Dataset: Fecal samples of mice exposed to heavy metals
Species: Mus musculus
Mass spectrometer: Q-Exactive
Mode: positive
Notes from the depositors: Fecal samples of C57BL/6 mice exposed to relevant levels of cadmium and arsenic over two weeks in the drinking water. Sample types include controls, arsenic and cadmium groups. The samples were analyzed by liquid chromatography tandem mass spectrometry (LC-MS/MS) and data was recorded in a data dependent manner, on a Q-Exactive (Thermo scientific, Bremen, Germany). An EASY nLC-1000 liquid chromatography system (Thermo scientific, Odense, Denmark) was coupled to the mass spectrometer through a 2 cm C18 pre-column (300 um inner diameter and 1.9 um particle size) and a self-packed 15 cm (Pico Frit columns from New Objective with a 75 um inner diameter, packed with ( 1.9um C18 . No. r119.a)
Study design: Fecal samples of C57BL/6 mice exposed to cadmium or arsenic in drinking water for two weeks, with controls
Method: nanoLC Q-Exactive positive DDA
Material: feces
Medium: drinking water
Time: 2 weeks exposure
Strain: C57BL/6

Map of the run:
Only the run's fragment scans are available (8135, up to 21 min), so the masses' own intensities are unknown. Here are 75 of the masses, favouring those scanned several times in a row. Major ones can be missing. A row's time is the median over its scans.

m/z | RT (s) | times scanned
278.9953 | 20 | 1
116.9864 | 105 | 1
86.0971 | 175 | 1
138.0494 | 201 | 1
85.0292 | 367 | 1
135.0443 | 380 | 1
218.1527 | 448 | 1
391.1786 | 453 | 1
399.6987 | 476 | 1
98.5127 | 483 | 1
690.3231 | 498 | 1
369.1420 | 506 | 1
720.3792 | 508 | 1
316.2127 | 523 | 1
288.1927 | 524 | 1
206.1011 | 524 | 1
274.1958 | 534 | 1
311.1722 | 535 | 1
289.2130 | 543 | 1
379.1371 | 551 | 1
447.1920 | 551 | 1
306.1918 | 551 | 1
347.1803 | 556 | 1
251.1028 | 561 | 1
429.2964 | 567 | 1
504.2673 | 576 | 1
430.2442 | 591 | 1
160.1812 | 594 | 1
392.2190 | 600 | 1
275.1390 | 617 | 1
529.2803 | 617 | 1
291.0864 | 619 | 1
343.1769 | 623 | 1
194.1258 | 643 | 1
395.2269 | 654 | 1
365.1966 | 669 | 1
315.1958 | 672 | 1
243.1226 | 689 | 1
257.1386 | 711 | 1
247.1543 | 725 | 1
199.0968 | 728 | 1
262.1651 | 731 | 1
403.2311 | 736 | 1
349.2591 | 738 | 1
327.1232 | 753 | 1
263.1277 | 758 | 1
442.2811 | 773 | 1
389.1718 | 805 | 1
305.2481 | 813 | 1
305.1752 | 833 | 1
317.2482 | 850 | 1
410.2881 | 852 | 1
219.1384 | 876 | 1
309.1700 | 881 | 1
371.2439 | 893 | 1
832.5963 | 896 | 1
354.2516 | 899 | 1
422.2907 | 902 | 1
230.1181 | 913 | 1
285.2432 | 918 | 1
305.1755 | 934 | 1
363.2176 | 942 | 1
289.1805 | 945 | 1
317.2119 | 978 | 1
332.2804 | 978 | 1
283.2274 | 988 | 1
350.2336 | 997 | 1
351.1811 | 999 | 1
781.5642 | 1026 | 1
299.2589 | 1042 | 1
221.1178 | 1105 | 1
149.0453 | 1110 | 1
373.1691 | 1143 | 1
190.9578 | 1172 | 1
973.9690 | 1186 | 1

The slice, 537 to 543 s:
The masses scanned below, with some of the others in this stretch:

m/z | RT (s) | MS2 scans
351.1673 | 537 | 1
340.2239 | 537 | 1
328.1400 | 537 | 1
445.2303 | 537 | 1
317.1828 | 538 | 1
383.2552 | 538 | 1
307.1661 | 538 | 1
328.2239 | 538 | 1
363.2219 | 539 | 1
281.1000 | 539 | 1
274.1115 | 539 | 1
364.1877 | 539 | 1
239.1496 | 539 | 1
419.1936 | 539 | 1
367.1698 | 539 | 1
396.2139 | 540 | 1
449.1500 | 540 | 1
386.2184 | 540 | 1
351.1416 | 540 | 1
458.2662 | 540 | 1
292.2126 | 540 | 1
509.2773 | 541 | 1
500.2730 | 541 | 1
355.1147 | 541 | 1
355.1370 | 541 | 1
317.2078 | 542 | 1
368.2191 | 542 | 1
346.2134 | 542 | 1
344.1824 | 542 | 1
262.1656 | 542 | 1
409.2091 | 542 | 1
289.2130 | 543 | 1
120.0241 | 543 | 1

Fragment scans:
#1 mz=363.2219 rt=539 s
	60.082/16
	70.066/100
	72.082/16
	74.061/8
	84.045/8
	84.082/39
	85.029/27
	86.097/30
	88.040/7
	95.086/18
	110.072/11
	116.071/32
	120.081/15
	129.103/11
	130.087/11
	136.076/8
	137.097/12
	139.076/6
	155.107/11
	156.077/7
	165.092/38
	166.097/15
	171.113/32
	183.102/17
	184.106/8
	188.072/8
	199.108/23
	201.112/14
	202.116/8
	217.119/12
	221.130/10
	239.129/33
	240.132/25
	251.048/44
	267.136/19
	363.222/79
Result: Probably CAR 10:1;O3, C17H31NO7, as [M+H]+. What was isolated is the M+1 isotope of that ion. (p = 0.76)

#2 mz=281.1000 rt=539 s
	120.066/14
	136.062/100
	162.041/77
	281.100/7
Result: Tentatively 3-hydroxy-2-(7H-purin-6-ylcarbamoylamino)butanoic acid, CC(O)C(NC(=O)Nc1ncnc2nc[nH]c12)C(=O)O (C10H12N6O4, [M+H]+). (p = 0.66).
Ranked candidates for C10H12N6O4 [M+H]+:
  3-hydroxy-2-(7H-purin-6-ylcarbamoylamino)butanoic acid, CC(O)C(NC(=O)Nc1ncnc2nc[nH]c12)C(=O)O (66%)
  other (34%)
Annotated peaks:
  120.066 C4H10NO3+ (loss of C6H3N5O)
  162.041 C6H4N5O+ (loss of C4H9NO3)
  281.100 precursor

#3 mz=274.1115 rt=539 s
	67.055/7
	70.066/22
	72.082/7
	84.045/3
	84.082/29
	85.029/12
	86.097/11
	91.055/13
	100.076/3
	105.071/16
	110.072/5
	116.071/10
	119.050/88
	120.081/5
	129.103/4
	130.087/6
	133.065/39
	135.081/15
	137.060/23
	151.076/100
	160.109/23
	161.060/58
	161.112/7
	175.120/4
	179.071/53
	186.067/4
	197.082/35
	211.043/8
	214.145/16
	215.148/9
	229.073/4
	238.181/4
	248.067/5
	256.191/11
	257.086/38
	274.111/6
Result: Best ion formula, uncertain: C12H20NO4S+. (p = 0.81).
Annotated peaks:
  67.055 C5H7+
  70.066 C4H8N+
  72.082 C4H10N+
  84.082 C5H10N+ (loss of C7H10O4S)
  85.029 C4H5O2+ (loss of C8H15NO2S)
  86.097 C5H12N+ (loss of C7H8O4S)
  91.055 C7H7+ (loss of C5H13NO4S)
  105.071 C8H9+ (loss of C4H11NO4S)
  116.071 C5H10NO2+ (loss of C7H10O2S)
  119.050 C8H7O+
  120.081 C8H10N+ (loss of C4H10O4S)
  130.087 C6H12NO2+ (loss of C6H8O2S)
  133.065 C9H9O+
  135.081 C9H11O+ (loss of C3H9NO3S)
  137.060 C8H9O2+ (loss of C4H11NO2S)
  151.076 C9H11O2+ (loss of C3H9NO2S)
  161.060 C10H9O2+
  179.071 C10H11O3+
  197.082 C10H13O4+ (loss of C2H7NS)
  211.043 C10H11O3S+
  214.145 C11H20NO3+ (loss of COS)
  257.086 C12H17O4S+ (loss of NH3)
  274.111 precursor

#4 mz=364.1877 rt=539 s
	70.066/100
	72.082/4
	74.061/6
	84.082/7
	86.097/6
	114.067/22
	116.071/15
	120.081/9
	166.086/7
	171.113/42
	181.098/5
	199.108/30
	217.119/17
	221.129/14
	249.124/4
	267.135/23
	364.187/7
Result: Tentatively Pro-Thr-Phe, CC(O)C(NC(=O)C1CCCN1)C(=O)NC(Cc1ccccc1)C(=O)O or a related isomer (C18H25N3O5, [M+H]+). (p = 0.70).
Annotated peaks:
  70.066 C4H8N+
  74.061 C3H8NO+
  84.082 C5H10N+
  86.097 C5H12N+
  114.067 C4H8N3O+
  116.071 C5H10NO2+
  120.081 C8H10N+
  166.086 C9H12NO2+ (loss of C9H14N2O3)
  171.113 C8H15N2O2+ (loss of C10H11NO3)
  181.098 C9H13N2O2+ (loss of C9H13NO3)
  199.108 C9H15N2O3+ (loss of C9H11NO2)
  217.119 C9H17N2O4+ (loss of C9H9NO)
  221.129 C12H17N2O2+ (loss of C6H9NO3)
  267.135 C13H19N2O4+ (loss of C5H7NO)
  364.187 precursor

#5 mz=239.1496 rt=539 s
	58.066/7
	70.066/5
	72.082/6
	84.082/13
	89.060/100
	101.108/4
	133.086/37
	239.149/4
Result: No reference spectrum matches. No formula scored well. By mass alone: 89.060 C4H9O2+, 84.082 C5H10N+, 72.082 C4H10N+, 58.066 C3H8N+. Commonly read as 89.060 (polyethylene glycol unit), though other structures fit.

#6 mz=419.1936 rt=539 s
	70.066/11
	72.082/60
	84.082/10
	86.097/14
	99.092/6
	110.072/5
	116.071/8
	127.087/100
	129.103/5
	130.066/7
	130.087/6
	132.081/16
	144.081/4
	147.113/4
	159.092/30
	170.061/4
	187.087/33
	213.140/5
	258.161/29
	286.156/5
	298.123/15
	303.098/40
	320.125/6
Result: Likely formula C20H26N4O6 ([M+H]+, ion C20H27N4O6+). (p = 0.99).
Ranked candidates for C20H26N4O6 [M+H]+:
  CC(C)C(N)C(=O)NC(Cc1c[nH]c2ccccc12)C(=O)NC(CC(=O)O)C(=O)O (49%)
  other (51%)
Annotated peaks:
  70.066 C4H8N+
  72.082 C4H10N+
  84.082 C5H10N+
  86.097 C5H12N+
  99.092 C5H11N2+
  110.072 C5H8N3+
  116.071 C5H10NO2+
  127.087 C6H11N2O+
  129.103 C6H13N2O+
  130.066 C9H8N+
  130.087 C6H12NO2+
  132.081 C9H10N+
  144.081 C10H10N+
  147.113 C6H15N2O2+
  159.092 C10H11N2+
  170.061 C11H8NO+
  187.087 C11H11N2O+
  213.140 C14H17N2+
  258.161 C15H20N3O+ (loss of C5H7NO5)
  286.156 C16H20N3O2+ (loss of C4H7NO4)
  303.098 C15H15N2O5+ (loss of C5H12N2O)
  320.125 C15H18N3O5+ (loss of C5H9NO)

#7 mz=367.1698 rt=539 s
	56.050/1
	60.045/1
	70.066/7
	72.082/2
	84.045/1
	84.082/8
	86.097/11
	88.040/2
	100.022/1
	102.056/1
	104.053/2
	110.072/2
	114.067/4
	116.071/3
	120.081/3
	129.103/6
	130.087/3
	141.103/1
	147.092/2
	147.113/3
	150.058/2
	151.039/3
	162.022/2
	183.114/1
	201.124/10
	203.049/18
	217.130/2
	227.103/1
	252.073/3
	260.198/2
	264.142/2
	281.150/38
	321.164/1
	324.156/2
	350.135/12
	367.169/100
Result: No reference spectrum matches. No formula scored well. By mass alone: 147.113 C6H15N2O2+, 120.081 C8H10N+, 116.071 C5H10NO2+, 114.067 C4H8N3O+, 88.040 C3H6NO2+, 86.097 C5H12N+, 84.082 C5H10N+, 70.066 C4H8N+. Commonly read as 86.097 (leucine or isoleucine immonium), 84.082 (lysine or pipecolate immonium), 70.066 (proline immonium), though other structures fit.

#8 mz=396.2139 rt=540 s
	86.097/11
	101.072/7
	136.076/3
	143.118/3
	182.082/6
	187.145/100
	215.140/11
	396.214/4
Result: Likely formula C19H29N3O6 ([M+H]+, ion C19H30N3O6+). (p = 0.99). Class: Polypeptides.
Ranked candidates for C19H29N3O6 [M+H]+:
  Thr-Leu-Tyr, CC(C)CC(NC(=O)C(N)C(C)O)C(=O)NC(Cc1ccc(O)cc1)C(=O)O (27%)
  Thr-Ile-Tyr, CCC(C)C(NC(=O)C(N)C(C)O)C(=O)NC(Cc1ccc(O)cc1)C(=O)O (11%)
  other (62%)
Annotated peaks:
  86.097 C5H12N+
  101.072 C4H9N2O+
  182.082 C9H12NO3+
  187.145 C9H19N2O2+
  215.140 C10H19N2O3+ (loss of C9H11NO3)
  396.214 precursor

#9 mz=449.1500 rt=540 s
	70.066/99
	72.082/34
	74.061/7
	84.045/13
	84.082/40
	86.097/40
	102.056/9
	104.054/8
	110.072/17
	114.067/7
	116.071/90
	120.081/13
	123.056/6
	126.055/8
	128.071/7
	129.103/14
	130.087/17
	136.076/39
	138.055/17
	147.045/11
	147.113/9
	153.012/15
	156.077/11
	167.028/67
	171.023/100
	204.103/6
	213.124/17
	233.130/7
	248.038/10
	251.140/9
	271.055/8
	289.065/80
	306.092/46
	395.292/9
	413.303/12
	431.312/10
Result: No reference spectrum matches. Ranked ion formulas (unconfirmed): C20H25N4O6S+ 0.32. By mass alone: 156.077 C6H10N3O2+, 147.113 C6H15N2O2+, 130.087 C6H12NO2+, 128.071 C6H10NO2+, 126.055 C6H8NO2+, 123.056 C6H7N2O+, 120.081 C8H10N+, 116.071 C5H10NO2+, 114.067 C4H8N3O+, 102.056 C4H8NO2+, 86.097 C5H12N+, 84.082 C5H10N+, 84.045 C4H6NO+, 74.061 C3H8NO+, 72.082 C4H10N+, 70.066 C4H8N+. Commonly read as 86.097 (leucine or isoleucine immonium), 84.082 (lysine or pipecolate immonium), 70.066 (proline immonium), though other structures fit.

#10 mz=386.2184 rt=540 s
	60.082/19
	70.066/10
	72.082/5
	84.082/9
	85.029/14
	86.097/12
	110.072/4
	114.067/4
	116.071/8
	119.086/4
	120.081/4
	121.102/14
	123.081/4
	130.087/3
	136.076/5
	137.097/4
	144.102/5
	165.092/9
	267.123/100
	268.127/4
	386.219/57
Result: Best ion formula, uncertain: C19H32NO7+. (p = 0.57).
Annotated peaks:
  60.082 C3H10N+
  70.066 C4H8N+
  72.082 C4H10N+
  84.082 C5H10N+
  85.029 C4H5O2+
  86.097 C5H12N+
  116.071 C5H10NO2+
  119.086 C9H11+
  121.102 C9H13+
  123.081 C8H11O+
  136.076 C8H10NO+
  137.097 C9H13O+
  144.102 C7H14NO2+
  165.092 C10H13O2+
  267.123 C14H19O5+ (loss of C5H13NO2)
  386.219 precursor

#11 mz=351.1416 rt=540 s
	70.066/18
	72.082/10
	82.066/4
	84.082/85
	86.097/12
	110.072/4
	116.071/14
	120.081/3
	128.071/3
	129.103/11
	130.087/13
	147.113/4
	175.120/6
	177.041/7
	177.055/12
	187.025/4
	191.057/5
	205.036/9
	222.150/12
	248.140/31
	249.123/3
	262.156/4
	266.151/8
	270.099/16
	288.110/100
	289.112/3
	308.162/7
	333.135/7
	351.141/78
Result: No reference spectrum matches. Ranked ion formulas (unconfirmed): C14H19N6O5+ 0.65. The first would be C14H18N6O5 as [M+H]+. Under C14H19N6O5+: assigned product ions: 288.110 C13H14N5O3+, 270.099 C13H12N5O2+, 248.140 C13H18N3O2+, 205.036 C8H5N4O3+, 191.057 C8H7N4O2+, 177.055 C10H9O3+, 177.041 C7H5N4O2+, 175.120 C6H15N4O2+, 147.113 C6H15N2O2+, 130.087 C6H12NO2+, 129.103 C6H13N2O+, 116.071 C5H10NO2+, 86.097 C5H12N+, 84.082 C5H10N+, 72.082 C4H10N+, 70.066 C4H8N+.

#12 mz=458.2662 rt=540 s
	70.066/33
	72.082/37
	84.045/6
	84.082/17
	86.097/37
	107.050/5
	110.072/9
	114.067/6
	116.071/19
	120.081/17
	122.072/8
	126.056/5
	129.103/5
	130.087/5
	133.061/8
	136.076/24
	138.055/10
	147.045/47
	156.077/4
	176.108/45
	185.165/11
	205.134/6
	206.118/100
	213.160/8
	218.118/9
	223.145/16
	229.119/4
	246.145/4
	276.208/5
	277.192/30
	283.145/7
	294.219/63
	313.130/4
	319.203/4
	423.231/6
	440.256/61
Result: Likely formula C25H35N3O5 ([M+H]+, ion C25H36N3O5+). (p = 0.89).
Annotated peaks:
  70.066 C4H8N+
  72.082 C4H10N+
  84.045 C4H6NO+
  84.082 C5H10N+
  86.097 C5H12N+
  107.050 C7H7O+
  110.072 C5H8N3+
  114.067 C4H8N3O+
  116.071 C5H10NO2+
  120.081 C8H10N+
  122.072 C6H8N3+
  126.056 C6H8NO2+
  129.103 C6H13N2O+
  130.087 C6H12NO2+
  133.061 C4H9N2O3+
  136.076 C8H10NO+
  138.055 C7H8NO2+
  147.045 C9H7O2+
  156.077 C6H10N3O2+
  176.108 C11H14NO+
  185.165 C10H21N2O+
  205.134 C12H17N2O+
  206.118 C12H16NO2+
  213.160 C11H21N2O2+
  218.118 C13H16NO2+
  223.145 C12H19N2O2+
  246.145 C10H20N3O4+
  276.208 C16H26N3O+ (loss of C9H10O4)
  277.192 C16H25N2O2+ (loss of C9H11NO3)
  283.145 C17H19N2O2+ (loss of C8H17NO3)
  294.219 C16H28N3O2+ (loss of C9H8O3)
  319.203 C18H27N2O3+ (loss of C7H9NO2)
  423.231 C25H31N2O4+ (loss of H2O + NH3)
  440.256 C25H34N3O4+ (loss of H2O)

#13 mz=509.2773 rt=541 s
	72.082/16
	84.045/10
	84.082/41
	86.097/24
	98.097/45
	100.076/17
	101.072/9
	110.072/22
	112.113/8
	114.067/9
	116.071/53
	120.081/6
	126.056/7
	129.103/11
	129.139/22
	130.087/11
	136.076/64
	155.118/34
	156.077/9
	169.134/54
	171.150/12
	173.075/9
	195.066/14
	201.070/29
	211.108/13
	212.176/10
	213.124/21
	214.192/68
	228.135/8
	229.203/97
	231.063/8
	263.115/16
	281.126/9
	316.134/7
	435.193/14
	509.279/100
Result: Likely formula C28H36N4O5 ([M+H]+, ion C28H37N4O5+). This scan alone may not settle the call. (p = 0.84).
Annotated peaks:
  72.082 C4H10N+
  84.045 C4H6NO+
  84.082 C5H10N+
  86.097 C5H12N+
  98.097 C6H12N+
  100.076 C5H10NO+
  101.072 C4H9N2O+
  110.072 C5H8N3+
  112.113 C7H14N+
  114.067 C4H8N3O+
  116.071 C5H10NO2+
  120.081 C8H10N+
  126.056 C6H8NO2+
  129.103 C6H13N2O+
  129.139 C7H17N2+
  130.087 C6H12NO2+
  136.076 C8H10NO+
  155.118 C8H15N2O+
  156.077 C6H10N3O2+
  169.134 C9H17N2O+
  171.150 C9H19N2O+
  195.066 C10H11O4+
  211.108 C10H15N2O3+
  212.176 C11H22N3O+
  213.124 C10H17N2O3+
  214.192 C11H24N3O+
  228.135 C10H18N3O3+
  229.203 C11H25N4O+
  263.115 C12H15N4O3+
  281.126 C12H17N4O4+
  316.134 C21H18NO2+ (loss of C7H19N3O3)
  435.193 C25H27N2O5+ (loss of C3H10N2)
  509.279 precursor

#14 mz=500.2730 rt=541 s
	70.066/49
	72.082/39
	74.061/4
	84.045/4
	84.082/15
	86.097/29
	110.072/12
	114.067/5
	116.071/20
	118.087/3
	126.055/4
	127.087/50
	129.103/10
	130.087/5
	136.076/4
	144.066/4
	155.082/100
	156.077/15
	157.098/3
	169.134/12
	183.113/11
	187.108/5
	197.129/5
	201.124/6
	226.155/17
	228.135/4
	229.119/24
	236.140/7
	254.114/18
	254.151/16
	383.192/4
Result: Best ion formula, uncertain: C22H38N5O8+. Another ion of the same compound would help confirm this. (p = 0.77).
Annotated peaks:
  70.066 C4H8N+
  72.082 C4H10N+
  74.061 C3H8NO+
  84.082 C5H10N+
  86.097 C5H12N+
  110.072 C5H8N3+
  114.067 C4H8N3O+
  116.071 C5H10NO2+
  127.087 C6H11N2O+
  129.103 C6H13N2O+
  130.087 C6H12NO2+
  155.082 C7H11N2O2+
  156.077 C6H10N3O2+
  169.134 C9H17N2O+
  183.113 C9H15N2O2+
  187.108 C8H15N2O3+
  197.129 C10H17N2O2+
  201.124 C9H17N2O3+
  226.155 C11H20N3O2+
  229.119 C10H17N2O4+
  236.140 C12H18N3O2+
  254.114 C11H16N3O4+
  254.151 C12H20N3O3+

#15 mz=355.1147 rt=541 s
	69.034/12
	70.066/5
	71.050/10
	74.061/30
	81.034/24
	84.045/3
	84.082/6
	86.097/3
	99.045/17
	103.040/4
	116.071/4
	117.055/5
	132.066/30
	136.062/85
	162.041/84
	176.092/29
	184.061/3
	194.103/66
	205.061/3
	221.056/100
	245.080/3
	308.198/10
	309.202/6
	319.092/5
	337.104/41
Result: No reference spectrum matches. No formula scored well. By mass alone: 132.066 C5H10NO3+, 117.055 C5H9O3+, 99.045 C5H7O2+, 84.082 C5H10N+, 81.034 C5H5O+, 74.061 C3H8NO+, 71.050 C4H7O+, 69.034 C4H5O+.

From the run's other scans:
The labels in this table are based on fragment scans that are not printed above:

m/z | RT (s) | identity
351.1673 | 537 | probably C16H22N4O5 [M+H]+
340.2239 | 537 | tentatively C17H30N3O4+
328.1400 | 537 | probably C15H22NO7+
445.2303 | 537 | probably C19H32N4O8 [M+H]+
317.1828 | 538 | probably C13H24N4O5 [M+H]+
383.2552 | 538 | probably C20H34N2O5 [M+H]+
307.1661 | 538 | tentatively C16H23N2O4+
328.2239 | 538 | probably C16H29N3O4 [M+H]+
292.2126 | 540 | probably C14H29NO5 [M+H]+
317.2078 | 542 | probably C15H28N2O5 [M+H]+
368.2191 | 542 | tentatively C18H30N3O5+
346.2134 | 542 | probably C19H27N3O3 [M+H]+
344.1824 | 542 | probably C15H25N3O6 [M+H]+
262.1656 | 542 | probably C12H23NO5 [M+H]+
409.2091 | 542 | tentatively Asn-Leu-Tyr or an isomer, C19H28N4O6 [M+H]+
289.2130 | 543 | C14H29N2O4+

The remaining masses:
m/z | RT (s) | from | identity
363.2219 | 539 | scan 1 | perhaps an isotope peak of C17H32NO7+
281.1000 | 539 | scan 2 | tentatively 3-hydroxy-2-(7H-purin-6-ylcarbamoylamino)butanoic acid, C10H12N6O4 [M+H]+
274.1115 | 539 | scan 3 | tentatively C12H20NO4S+
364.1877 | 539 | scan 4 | tentatively Pro-Thr-Phe or an isomer, C18H25N3O5 [M+H]+
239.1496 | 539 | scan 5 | not assigned
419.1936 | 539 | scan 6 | probably C20H26N4O6 [M+H]+
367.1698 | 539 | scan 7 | not assigned
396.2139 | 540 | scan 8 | probably C19H29N3O6 [M+H]+
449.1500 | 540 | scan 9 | not assigned
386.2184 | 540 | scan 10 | tentatively C19H32NO7+
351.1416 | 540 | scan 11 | not assigned
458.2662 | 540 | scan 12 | probably C25H35N3O5 [M+H]+
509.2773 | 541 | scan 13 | probably C28H36N4O5 [M+H]+
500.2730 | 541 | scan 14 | tentatively C22H38N5O8+
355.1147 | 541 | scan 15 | not assigned
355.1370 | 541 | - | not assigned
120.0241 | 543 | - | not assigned